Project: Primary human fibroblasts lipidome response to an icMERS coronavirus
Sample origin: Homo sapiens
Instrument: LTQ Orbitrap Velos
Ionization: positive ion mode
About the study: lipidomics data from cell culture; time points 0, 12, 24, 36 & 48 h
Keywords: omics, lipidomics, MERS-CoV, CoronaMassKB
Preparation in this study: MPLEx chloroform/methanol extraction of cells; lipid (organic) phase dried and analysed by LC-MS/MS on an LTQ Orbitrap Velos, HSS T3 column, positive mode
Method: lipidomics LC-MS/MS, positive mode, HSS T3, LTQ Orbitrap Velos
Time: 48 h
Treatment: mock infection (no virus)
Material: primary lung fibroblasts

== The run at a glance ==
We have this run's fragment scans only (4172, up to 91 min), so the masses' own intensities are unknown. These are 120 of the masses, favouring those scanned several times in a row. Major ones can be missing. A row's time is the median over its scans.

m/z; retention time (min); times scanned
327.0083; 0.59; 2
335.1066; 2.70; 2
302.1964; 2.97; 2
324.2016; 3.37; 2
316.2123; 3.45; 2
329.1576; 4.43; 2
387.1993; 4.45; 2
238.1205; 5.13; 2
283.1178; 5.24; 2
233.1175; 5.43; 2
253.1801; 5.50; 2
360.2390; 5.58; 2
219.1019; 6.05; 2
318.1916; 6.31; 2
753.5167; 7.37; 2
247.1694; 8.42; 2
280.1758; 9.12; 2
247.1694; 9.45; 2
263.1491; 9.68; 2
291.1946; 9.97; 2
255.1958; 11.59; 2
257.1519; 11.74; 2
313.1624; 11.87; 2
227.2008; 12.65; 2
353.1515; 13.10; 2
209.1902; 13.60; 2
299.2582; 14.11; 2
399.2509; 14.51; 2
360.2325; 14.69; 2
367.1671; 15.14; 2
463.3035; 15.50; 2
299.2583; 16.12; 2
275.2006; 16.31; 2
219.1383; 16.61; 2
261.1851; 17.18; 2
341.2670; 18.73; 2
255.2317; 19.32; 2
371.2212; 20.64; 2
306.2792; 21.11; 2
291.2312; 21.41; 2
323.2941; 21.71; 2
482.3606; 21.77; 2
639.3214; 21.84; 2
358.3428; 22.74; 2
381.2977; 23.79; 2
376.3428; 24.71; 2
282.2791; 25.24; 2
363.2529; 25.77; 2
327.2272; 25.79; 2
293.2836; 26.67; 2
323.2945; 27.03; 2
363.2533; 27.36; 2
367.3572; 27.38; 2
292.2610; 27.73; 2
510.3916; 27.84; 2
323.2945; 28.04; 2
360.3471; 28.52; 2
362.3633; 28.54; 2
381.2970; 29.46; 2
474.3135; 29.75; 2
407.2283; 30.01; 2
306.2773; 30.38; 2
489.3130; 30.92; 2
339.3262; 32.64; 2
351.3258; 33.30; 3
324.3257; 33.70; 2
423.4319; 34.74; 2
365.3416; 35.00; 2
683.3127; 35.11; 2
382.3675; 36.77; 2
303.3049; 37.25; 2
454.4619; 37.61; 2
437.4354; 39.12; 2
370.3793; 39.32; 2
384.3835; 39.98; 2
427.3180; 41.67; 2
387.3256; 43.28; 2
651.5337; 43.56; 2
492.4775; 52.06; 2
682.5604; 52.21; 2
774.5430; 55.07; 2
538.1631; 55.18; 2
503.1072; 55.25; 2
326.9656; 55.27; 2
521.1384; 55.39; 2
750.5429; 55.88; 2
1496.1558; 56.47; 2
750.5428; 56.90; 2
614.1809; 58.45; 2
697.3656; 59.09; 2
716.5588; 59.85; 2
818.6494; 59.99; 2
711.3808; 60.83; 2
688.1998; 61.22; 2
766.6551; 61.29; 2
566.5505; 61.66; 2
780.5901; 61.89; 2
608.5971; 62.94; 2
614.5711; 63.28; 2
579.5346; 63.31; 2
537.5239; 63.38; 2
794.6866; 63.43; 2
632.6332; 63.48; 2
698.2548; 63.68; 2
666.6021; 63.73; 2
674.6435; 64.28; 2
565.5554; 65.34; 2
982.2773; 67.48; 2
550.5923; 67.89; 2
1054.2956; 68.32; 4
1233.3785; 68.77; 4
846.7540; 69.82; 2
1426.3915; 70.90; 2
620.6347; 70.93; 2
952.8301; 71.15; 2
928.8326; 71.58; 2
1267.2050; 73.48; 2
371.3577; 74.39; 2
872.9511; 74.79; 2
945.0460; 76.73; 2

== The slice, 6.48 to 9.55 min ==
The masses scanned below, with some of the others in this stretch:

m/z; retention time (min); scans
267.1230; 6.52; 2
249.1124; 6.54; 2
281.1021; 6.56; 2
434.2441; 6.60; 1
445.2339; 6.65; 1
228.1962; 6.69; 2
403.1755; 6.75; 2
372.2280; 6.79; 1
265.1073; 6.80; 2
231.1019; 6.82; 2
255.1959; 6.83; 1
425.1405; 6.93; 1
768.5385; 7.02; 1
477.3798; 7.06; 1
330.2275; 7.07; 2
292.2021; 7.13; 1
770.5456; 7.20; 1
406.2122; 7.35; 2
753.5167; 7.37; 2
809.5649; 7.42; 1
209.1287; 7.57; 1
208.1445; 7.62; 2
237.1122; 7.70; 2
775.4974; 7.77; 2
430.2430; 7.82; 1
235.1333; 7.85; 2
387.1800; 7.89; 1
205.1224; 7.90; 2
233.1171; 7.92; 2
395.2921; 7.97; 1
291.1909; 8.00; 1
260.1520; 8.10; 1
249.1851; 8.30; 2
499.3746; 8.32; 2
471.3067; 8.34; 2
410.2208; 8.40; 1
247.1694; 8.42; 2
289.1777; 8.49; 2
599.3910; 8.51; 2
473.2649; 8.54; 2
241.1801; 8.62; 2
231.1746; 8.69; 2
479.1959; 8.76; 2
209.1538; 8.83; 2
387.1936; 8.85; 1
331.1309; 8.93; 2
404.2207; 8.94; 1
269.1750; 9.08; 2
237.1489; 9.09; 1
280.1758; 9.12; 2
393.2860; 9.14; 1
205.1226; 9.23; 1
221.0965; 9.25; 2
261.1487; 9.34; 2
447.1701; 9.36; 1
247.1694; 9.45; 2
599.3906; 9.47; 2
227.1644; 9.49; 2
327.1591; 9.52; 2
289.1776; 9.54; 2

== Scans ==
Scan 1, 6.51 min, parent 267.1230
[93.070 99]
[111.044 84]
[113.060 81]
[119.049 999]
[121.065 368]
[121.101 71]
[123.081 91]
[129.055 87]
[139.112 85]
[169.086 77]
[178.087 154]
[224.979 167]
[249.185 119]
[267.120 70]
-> Best ion formula, uncertain: C14H19O5+.
Annotated peaks: 267.120 C14H19O5+ (precursor) | 169.086 C9H13O3+ | 139.112 C9H15O+ | 129.055 C6H9O3+ | 123.081 C8H11O+ | 121.101 C9H13+ | 121.065 C8H9O+ | 119.049 C8H7O+ | 113.060 C6H9O2+ | 111.044 C6H7O2+ | 93.070 C7H9+

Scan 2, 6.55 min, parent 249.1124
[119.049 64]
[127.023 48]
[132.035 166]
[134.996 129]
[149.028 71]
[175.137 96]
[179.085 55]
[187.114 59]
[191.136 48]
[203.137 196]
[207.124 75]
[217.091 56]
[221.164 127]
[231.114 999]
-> Ion formula C14H17O4+; adduct and structure open. This scan alone may not settle the call. Some main peaks are unassigned, so the spectrum may be mixed.

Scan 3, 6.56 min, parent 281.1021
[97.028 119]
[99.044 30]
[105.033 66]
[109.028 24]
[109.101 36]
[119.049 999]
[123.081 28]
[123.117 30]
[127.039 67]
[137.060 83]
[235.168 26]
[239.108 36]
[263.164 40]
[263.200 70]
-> Ion formula C14H17O6+; adduct and structure open.
Annotated peaks: 137.060 C8H9O2+ | 127.039 C6H7O3+ | 119.049 C8H7O+ | 105.033 C7H5O+ | 97.028 C5H5O2+

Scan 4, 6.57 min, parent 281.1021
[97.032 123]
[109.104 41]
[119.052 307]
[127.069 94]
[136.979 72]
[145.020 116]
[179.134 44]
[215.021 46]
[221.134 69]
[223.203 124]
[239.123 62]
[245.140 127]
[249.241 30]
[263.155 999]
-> Ion formula C14H17O6+; adduct and structure open. This scan alone may not settle the call. Some main peaks are unassigned, so the spectrum may be mixed.

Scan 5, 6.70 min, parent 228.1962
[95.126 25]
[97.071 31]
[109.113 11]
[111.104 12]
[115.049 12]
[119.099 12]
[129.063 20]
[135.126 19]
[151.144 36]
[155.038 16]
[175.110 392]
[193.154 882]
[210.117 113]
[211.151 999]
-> Best ion formula, uncertain: C13H26NO2+. Some main peaks are unassigned, so the spectrum may be mixed.

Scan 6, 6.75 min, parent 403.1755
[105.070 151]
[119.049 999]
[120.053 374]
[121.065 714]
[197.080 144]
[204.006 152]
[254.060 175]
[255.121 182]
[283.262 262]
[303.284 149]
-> Ion C22H27O7+, likely [M+H]+ of C22H26O7; structure open.
Annotated peaks: 197.080 C10H13O4+ | 121.065 C8H9O+ | 119.049 C8H7O+ | 105.070 C8H9+

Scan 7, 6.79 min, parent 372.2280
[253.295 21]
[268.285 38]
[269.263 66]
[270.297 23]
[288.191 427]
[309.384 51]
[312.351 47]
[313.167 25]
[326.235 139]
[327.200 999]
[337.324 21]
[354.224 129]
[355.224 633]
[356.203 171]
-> Ion formula C21H30N3O3+; adduct and structure open. This scan alone may not settle the call. Some main peaks are unassigned, so the spectrum may be mixed.

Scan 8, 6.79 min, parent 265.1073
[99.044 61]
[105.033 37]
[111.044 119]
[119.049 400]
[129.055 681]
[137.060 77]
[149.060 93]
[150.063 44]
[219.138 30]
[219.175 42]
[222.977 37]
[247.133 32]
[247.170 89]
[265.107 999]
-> Best ion formula, uncertain: C14H17O5+.
Annotated peaks: 265.107 C14H17O5+ (precursor) | 149.060 C9H9O2+ | 137.060 C8H9O2+ | 129.055 C6H9O3+ | 119.049 C8H7O+ | 111.044 C6H7O2+ | 105.033 C7H5O+ | 99.044 C5H7O2+
Structure candidates for C14H16O5 [M+H]+, most likely first: Cc1ccc(C(=O)OC2COC3C(O)COC23)cc1, p=0.35 | Cc1ccccc1C(=O)OC1COC2C(O)COC12 (in silico), p=0.03 | not listed, p=0.62

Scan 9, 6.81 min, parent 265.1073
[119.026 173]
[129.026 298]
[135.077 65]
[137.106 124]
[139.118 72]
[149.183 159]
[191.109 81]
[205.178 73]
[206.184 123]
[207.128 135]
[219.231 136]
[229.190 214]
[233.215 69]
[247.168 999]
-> Best ion formula, uncertain: C14H17O5+. This ion alone may not settle the call. Some main peaks are unassigned, so the spectrum may be mixed.

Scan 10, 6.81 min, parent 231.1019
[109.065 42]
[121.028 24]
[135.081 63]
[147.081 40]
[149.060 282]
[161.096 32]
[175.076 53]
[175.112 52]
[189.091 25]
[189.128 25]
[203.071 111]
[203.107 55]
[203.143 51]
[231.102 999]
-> Ion formula C14H15O3+; adduct and structure open.
Annotated peaks: 231.102 C14H15O3+ (precursor) | 203.107 C13H15O2+ | 203.071 C12H11O3+ | 189.091 C12H13O2+ | 175.112 C12H15O+ | 175.076 C11H11O2+ | 161.096 C11H13O+ | 149.060 C9H9O2+ | 147.081 C10H11O+ | 135.081 C9H11O+ | 121.028 C7H5O2+ | 109.065 C7H9O+

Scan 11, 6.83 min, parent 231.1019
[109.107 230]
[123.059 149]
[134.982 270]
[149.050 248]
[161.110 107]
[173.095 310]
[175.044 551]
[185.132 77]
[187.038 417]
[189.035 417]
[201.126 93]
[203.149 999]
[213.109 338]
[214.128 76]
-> Ion formula C14H15O3+; adduct and structure open. This scan alone may not settle the call. Some main peaks are unassigned, so the spectrum may be mixed.

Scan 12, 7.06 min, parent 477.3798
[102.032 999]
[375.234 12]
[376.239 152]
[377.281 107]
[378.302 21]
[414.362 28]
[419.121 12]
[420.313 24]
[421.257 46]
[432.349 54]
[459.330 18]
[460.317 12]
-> Candidate ion formulas, none certain: C27H49N4O3+, score 0.25. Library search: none.

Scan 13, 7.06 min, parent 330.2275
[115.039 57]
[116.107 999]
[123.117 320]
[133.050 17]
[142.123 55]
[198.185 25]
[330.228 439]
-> Ion C17H32NO5+, likely [M+H]+ of C17H31NO5; structure open. Class: Fatty Acyls.
Annotated peaks: 330.228 C17H32NO5+ (precursor) | 142.123 C8H16NO+ | 123.117 C9H15+ | 116.107 C6H14NO+ | 115.039 C5H7O3+
Structure candidates for C17H31NO5 [M+H]+, most likely first: COCCN1C(C)(C)CC(OC(=O)CCCC(=O)O)CC1(C)C (in silico), p=0.09 | COCCN1C(C)(C)CC(OC(=O)CCC(=O)OC)CC1(C)C (in silico), p=0.06 | not listed, p=0.85

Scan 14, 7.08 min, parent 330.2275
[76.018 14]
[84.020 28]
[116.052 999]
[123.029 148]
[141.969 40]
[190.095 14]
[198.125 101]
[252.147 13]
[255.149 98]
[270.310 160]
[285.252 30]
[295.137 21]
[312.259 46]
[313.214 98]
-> Ion formula C17H32NO5+; adduct and structure open. This scan alone may not settle the call. Some main peaks are unassigned, so the spectrum may be mixed.

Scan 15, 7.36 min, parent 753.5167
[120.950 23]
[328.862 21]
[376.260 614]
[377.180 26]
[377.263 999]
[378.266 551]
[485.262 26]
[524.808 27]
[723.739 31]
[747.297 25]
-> Possibly a dimer of the ion at 377.263. Candidate ion formulas, none certain: C41H74N2O8P+, score 0.12. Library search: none.

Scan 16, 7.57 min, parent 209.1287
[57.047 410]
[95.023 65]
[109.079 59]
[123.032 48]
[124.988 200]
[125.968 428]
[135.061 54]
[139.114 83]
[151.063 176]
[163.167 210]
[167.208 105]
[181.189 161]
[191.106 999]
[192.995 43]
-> Ion formula C11H17N2O2+; adduct and structure open. This scan alone may not settle the call. Some main peaks are unassigned, so the spectrum may be mixed.

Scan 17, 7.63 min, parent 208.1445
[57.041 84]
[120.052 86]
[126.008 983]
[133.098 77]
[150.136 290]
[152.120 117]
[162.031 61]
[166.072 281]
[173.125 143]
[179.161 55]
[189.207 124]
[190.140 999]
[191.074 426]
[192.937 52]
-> Ion formula C11H18N3O+; adduct and structure open. This scan alone may not settle the call. Some main peaks are unassigned, so the spectrum may be mixed.

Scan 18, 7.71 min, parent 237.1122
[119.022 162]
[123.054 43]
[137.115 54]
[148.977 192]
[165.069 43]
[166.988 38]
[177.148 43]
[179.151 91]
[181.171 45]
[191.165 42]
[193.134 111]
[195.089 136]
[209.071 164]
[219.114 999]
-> Ion formula C13H17O4+; adduct and structure open. This scan alone may not settle the call. Some main peaks are unassigned, so the spectrum may be mixed.

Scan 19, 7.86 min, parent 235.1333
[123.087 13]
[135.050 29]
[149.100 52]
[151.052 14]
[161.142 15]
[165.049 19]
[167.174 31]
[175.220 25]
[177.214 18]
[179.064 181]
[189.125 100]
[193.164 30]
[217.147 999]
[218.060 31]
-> Ion formula C14H19O3+; adduct and structure open. This scan alone may not settle the call. Some main peaks are unassigned, so the spectrum may be mixed.

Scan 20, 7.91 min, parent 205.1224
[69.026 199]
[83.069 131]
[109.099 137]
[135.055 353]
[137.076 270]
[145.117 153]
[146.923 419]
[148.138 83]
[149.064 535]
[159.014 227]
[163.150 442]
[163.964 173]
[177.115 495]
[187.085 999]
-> Ion formula C13H17O2+; adduct and structure open. This scan alone may not settle the call. Some main peaks are unassigned, so the spectrum may be mixed.

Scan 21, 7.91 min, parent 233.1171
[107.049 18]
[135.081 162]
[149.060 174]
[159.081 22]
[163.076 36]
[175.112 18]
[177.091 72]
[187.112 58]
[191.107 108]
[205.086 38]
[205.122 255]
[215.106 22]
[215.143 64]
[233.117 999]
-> Ion formula C14H17O3+; adduct and structure open.
Annotated peaks: 233.117 C14H17O3+ (precursor) | 215.106 C14H15O2+ | 205.122 C13H17O2+ | 205.086 C12H13O3+ | 191.107 C12H15O2+ | 187.112 C13H15O+ | 177.091 C11H13O2+ | 175.112 C12H15O+ | 163.076 C10H11O2+ | 159.081 C11H11O+ | 149.060 C9H9O2+ | 135.081 C9H11O+ | 107.049 C7H7O+

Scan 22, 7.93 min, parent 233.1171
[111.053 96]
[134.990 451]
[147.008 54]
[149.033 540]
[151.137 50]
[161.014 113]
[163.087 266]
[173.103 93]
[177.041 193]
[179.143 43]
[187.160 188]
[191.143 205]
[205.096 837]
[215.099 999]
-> Best ion formula, uncertain: C14H17O3+. This scan alone may not settle the call. Some main peaks are unassigned, so the spectrum may be mixed.

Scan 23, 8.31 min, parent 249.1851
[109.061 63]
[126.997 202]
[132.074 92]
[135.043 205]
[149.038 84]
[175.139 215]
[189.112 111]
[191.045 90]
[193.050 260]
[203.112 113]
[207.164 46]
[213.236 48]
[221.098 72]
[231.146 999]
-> Ion formula C16H25O2+; adduct and structure open. This scan alone may not settle the call. Some main peaks are unassigned, so the spectrum may be mixed.

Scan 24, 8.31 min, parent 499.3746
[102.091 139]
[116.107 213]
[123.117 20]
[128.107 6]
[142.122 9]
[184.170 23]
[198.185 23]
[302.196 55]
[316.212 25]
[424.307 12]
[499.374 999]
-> Ion C27H51N2O6+, likely [M+H]+ of C27H50N2O6; structure open.
Annotated peaks: 499.374 C27H51N2O6+ (precursor) | 424.307 C24H42NO5+ | 316.212 C16H30NO5+ | 302.196 C15H28NO5+ | 198.185 C12H24NO+ | 184.170 C11H22NO+ | 142.122 C8H16NO+ | 123.117 C9H15+ | 116.107 C6H14NO+ | 102.091 C5H12NO+

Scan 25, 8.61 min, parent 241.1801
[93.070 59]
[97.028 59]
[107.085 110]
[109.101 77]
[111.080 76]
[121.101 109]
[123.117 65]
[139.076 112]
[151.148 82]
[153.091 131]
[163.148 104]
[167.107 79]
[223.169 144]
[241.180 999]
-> Ion formula C14H25O3+; adduct and structure open.
Annotated peaks: 241.180 C14H25O3+ (precursor) | 223.169 C14H23O2+ | 167.107 C10H15O2+ | 163.148 C12H19+ | 153.091 C9H13O2+ | 151.148 C11H19+ | 139.076 C8H11O2+ | 123.117 C9H15+ | 121.101 C9H13+ | 111.080 C7H11O+ | 109.101 C8H13+ | 107.085 C8H11+ | 97.028 C5H5O2+ | 93.070 C7H9+

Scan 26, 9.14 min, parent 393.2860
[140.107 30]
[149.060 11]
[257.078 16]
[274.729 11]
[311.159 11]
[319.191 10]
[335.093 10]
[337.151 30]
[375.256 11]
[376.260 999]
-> Ion formula C21H37N4O3+; adduct and structure open.
Annotated peaks: 376.260 C21H34N3O3+

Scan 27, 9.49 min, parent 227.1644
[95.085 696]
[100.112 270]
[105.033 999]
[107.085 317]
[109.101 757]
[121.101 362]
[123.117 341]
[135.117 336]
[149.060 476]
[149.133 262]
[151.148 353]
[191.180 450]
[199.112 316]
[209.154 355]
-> Ion formula C13H23O3+; adduct and structure open.
Annotated peaks: 209.154 C13H21O2+ | 151.148 C11H19+ | 149.133 C11H17+ | 135.117 C10H15+ | 123.117 C9H15+ | 121.101 C9H13+ | 109.101 C8H13+ | 107.085 C8H11+ | 105.033 C7H5O+ | 95.085 C7H11+

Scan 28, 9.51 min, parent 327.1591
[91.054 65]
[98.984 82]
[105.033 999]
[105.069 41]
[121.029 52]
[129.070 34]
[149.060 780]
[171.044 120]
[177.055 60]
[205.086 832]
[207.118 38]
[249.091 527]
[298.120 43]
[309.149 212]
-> Ion formula C20H23O4+; adduct and structure open.
Annotated peaks: 309.149 C20H21O3+ | 249.091 C17H13O2+ | 205.086 C12H13O3+ | 177.055 C10H9O3+ | 171.044 C11H7O2+ | 149.060 C9H9O2+ | 121.029 C7H5O2+ | 105.069 C8H9+ | 105.033 C7H5O+ | 91.054 C7H7+

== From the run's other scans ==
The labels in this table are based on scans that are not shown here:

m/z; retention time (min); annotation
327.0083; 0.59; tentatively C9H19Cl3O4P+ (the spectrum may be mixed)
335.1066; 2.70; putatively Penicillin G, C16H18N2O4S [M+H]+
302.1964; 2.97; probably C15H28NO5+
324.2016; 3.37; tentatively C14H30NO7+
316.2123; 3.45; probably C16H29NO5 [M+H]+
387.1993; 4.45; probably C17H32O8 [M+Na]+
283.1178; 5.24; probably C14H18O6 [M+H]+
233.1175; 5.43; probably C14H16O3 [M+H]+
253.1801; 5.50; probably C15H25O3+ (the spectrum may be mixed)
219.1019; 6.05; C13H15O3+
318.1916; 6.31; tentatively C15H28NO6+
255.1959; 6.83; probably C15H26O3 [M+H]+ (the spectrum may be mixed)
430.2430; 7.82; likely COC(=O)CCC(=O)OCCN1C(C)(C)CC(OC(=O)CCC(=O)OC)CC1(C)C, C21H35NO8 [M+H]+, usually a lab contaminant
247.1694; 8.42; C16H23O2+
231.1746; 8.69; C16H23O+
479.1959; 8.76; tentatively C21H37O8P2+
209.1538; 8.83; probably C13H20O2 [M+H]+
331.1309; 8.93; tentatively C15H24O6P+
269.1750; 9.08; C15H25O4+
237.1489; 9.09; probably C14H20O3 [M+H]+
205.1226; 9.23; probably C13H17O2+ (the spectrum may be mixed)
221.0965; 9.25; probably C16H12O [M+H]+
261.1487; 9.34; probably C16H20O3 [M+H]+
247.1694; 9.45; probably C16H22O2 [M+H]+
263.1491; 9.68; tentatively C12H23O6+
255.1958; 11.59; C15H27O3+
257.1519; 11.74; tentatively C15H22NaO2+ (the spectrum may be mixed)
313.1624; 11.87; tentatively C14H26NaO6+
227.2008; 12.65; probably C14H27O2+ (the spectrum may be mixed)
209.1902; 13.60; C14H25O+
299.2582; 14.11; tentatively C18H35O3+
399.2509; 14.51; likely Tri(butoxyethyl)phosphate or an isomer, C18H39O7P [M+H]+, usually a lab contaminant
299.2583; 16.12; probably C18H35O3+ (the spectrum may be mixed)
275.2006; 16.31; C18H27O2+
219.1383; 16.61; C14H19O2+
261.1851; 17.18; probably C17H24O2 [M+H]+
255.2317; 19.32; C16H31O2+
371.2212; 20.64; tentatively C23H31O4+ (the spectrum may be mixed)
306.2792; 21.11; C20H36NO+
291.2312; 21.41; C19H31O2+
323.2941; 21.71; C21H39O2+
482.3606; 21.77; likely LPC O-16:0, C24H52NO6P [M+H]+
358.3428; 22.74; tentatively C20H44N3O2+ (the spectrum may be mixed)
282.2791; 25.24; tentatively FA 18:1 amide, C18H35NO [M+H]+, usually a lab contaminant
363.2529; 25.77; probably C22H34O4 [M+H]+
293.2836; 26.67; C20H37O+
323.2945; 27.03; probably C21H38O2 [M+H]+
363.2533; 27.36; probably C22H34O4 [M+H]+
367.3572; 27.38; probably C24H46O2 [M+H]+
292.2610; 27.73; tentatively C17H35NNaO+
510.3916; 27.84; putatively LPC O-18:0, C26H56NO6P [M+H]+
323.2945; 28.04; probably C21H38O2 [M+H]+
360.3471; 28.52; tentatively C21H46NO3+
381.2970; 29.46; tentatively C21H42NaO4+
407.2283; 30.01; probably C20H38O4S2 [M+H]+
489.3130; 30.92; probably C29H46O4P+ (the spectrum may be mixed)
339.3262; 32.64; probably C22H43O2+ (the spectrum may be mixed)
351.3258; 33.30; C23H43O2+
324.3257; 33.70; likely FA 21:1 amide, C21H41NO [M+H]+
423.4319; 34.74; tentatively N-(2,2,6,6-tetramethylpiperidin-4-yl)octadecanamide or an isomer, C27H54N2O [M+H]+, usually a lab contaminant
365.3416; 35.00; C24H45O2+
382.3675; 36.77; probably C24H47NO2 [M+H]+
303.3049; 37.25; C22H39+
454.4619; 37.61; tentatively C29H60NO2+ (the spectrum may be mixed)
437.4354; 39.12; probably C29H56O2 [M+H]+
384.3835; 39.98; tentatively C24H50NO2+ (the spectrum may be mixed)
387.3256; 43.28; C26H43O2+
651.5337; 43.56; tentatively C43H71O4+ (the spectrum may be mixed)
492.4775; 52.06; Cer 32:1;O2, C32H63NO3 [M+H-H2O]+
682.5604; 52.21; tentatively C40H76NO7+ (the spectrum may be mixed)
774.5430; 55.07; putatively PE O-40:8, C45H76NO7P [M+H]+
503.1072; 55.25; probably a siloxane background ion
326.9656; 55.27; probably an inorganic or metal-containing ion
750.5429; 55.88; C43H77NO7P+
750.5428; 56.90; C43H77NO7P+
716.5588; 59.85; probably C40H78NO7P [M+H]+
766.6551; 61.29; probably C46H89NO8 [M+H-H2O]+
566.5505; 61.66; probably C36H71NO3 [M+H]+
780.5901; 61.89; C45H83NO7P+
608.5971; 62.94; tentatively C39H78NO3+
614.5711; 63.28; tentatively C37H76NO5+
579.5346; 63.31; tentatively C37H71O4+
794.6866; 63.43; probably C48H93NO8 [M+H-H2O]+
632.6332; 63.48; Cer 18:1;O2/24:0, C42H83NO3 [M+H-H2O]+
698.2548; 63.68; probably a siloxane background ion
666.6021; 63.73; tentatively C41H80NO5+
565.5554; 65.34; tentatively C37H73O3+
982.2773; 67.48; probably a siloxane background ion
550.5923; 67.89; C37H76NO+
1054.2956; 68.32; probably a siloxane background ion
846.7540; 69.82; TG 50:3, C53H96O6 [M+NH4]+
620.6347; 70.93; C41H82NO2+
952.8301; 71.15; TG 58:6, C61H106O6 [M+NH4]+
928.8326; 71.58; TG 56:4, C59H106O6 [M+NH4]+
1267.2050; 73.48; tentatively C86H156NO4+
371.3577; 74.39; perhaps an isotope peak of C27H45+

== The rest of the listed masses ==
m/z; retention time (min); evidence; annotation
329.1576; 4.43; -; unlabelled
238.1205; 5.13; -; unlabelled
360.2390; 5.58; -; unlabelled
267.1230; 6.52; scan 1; tentatively C14H19O5+
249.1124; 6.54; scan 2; probably C14H17O4+ (the spectrum may be mixed)
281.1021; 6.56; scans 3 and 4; C14H17O6+
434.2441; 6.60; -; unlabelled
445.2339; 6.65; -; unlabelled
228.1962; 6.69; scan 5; tentatively C13H26NO2+ (the spectrum may be mixed)
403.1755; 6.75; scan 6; probably C22H26O7 [M+H]+
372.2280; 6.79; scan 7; probably C21H30N3O3+ (the spectrum may be mixed)
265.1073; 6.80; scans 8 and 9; tentatively C14H17O5+
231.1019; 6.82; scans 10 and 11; C14H15O3+
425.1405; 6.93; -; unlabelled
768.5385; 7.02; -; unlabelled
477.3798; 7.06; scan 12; unlabelled
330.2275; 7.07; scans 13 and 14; probably C17H31NO5 [M+H]+
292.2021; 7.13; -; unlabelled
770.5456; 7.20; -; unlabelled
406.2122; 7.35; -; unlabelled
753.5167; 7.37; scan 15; unlabelled
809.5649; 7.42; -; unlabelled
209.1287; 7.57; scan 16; probably C11H17N2O2+ (the spectrum may be mixed)
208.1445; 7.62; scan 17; probably C11H18N3O+ (the spectrum may be mixed)
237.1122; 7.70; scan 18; probably C13H17O4+ (the spectrum may be mixed)
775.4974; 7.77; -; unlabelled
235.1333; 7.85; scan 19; probably C14H19O3+ (the spectrum may be mixed)
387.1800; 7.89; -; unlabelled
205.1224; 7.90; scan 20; probably C13H17O2+ (the spectrum may be mixed)
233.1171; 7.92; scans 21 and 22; C14H17O3+
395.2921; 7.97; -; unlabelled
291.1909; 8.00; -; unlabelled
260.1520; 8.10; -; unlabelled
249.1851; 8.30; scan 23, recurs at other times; probably C16H25O2+ (the spectrum may be mixed) (perhaps background, or a peak's tail)
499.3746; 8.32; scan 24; probably C27H50N2O6 [M+H]+
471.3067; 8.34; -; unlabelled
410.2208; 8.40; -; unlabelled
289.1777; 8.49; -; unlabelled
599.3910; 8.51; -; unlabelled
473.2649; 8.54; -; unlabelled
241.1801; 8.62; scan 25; C14H25O3+
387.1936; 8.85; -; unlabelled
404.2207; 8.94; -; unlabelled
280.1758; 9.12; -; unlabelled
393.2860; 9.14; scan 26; C21H37N4O3+
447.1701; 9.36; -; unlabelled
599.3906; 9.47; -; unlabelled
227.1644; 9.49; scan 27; C13H23O3+
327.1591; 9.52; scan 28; C20H23O4+
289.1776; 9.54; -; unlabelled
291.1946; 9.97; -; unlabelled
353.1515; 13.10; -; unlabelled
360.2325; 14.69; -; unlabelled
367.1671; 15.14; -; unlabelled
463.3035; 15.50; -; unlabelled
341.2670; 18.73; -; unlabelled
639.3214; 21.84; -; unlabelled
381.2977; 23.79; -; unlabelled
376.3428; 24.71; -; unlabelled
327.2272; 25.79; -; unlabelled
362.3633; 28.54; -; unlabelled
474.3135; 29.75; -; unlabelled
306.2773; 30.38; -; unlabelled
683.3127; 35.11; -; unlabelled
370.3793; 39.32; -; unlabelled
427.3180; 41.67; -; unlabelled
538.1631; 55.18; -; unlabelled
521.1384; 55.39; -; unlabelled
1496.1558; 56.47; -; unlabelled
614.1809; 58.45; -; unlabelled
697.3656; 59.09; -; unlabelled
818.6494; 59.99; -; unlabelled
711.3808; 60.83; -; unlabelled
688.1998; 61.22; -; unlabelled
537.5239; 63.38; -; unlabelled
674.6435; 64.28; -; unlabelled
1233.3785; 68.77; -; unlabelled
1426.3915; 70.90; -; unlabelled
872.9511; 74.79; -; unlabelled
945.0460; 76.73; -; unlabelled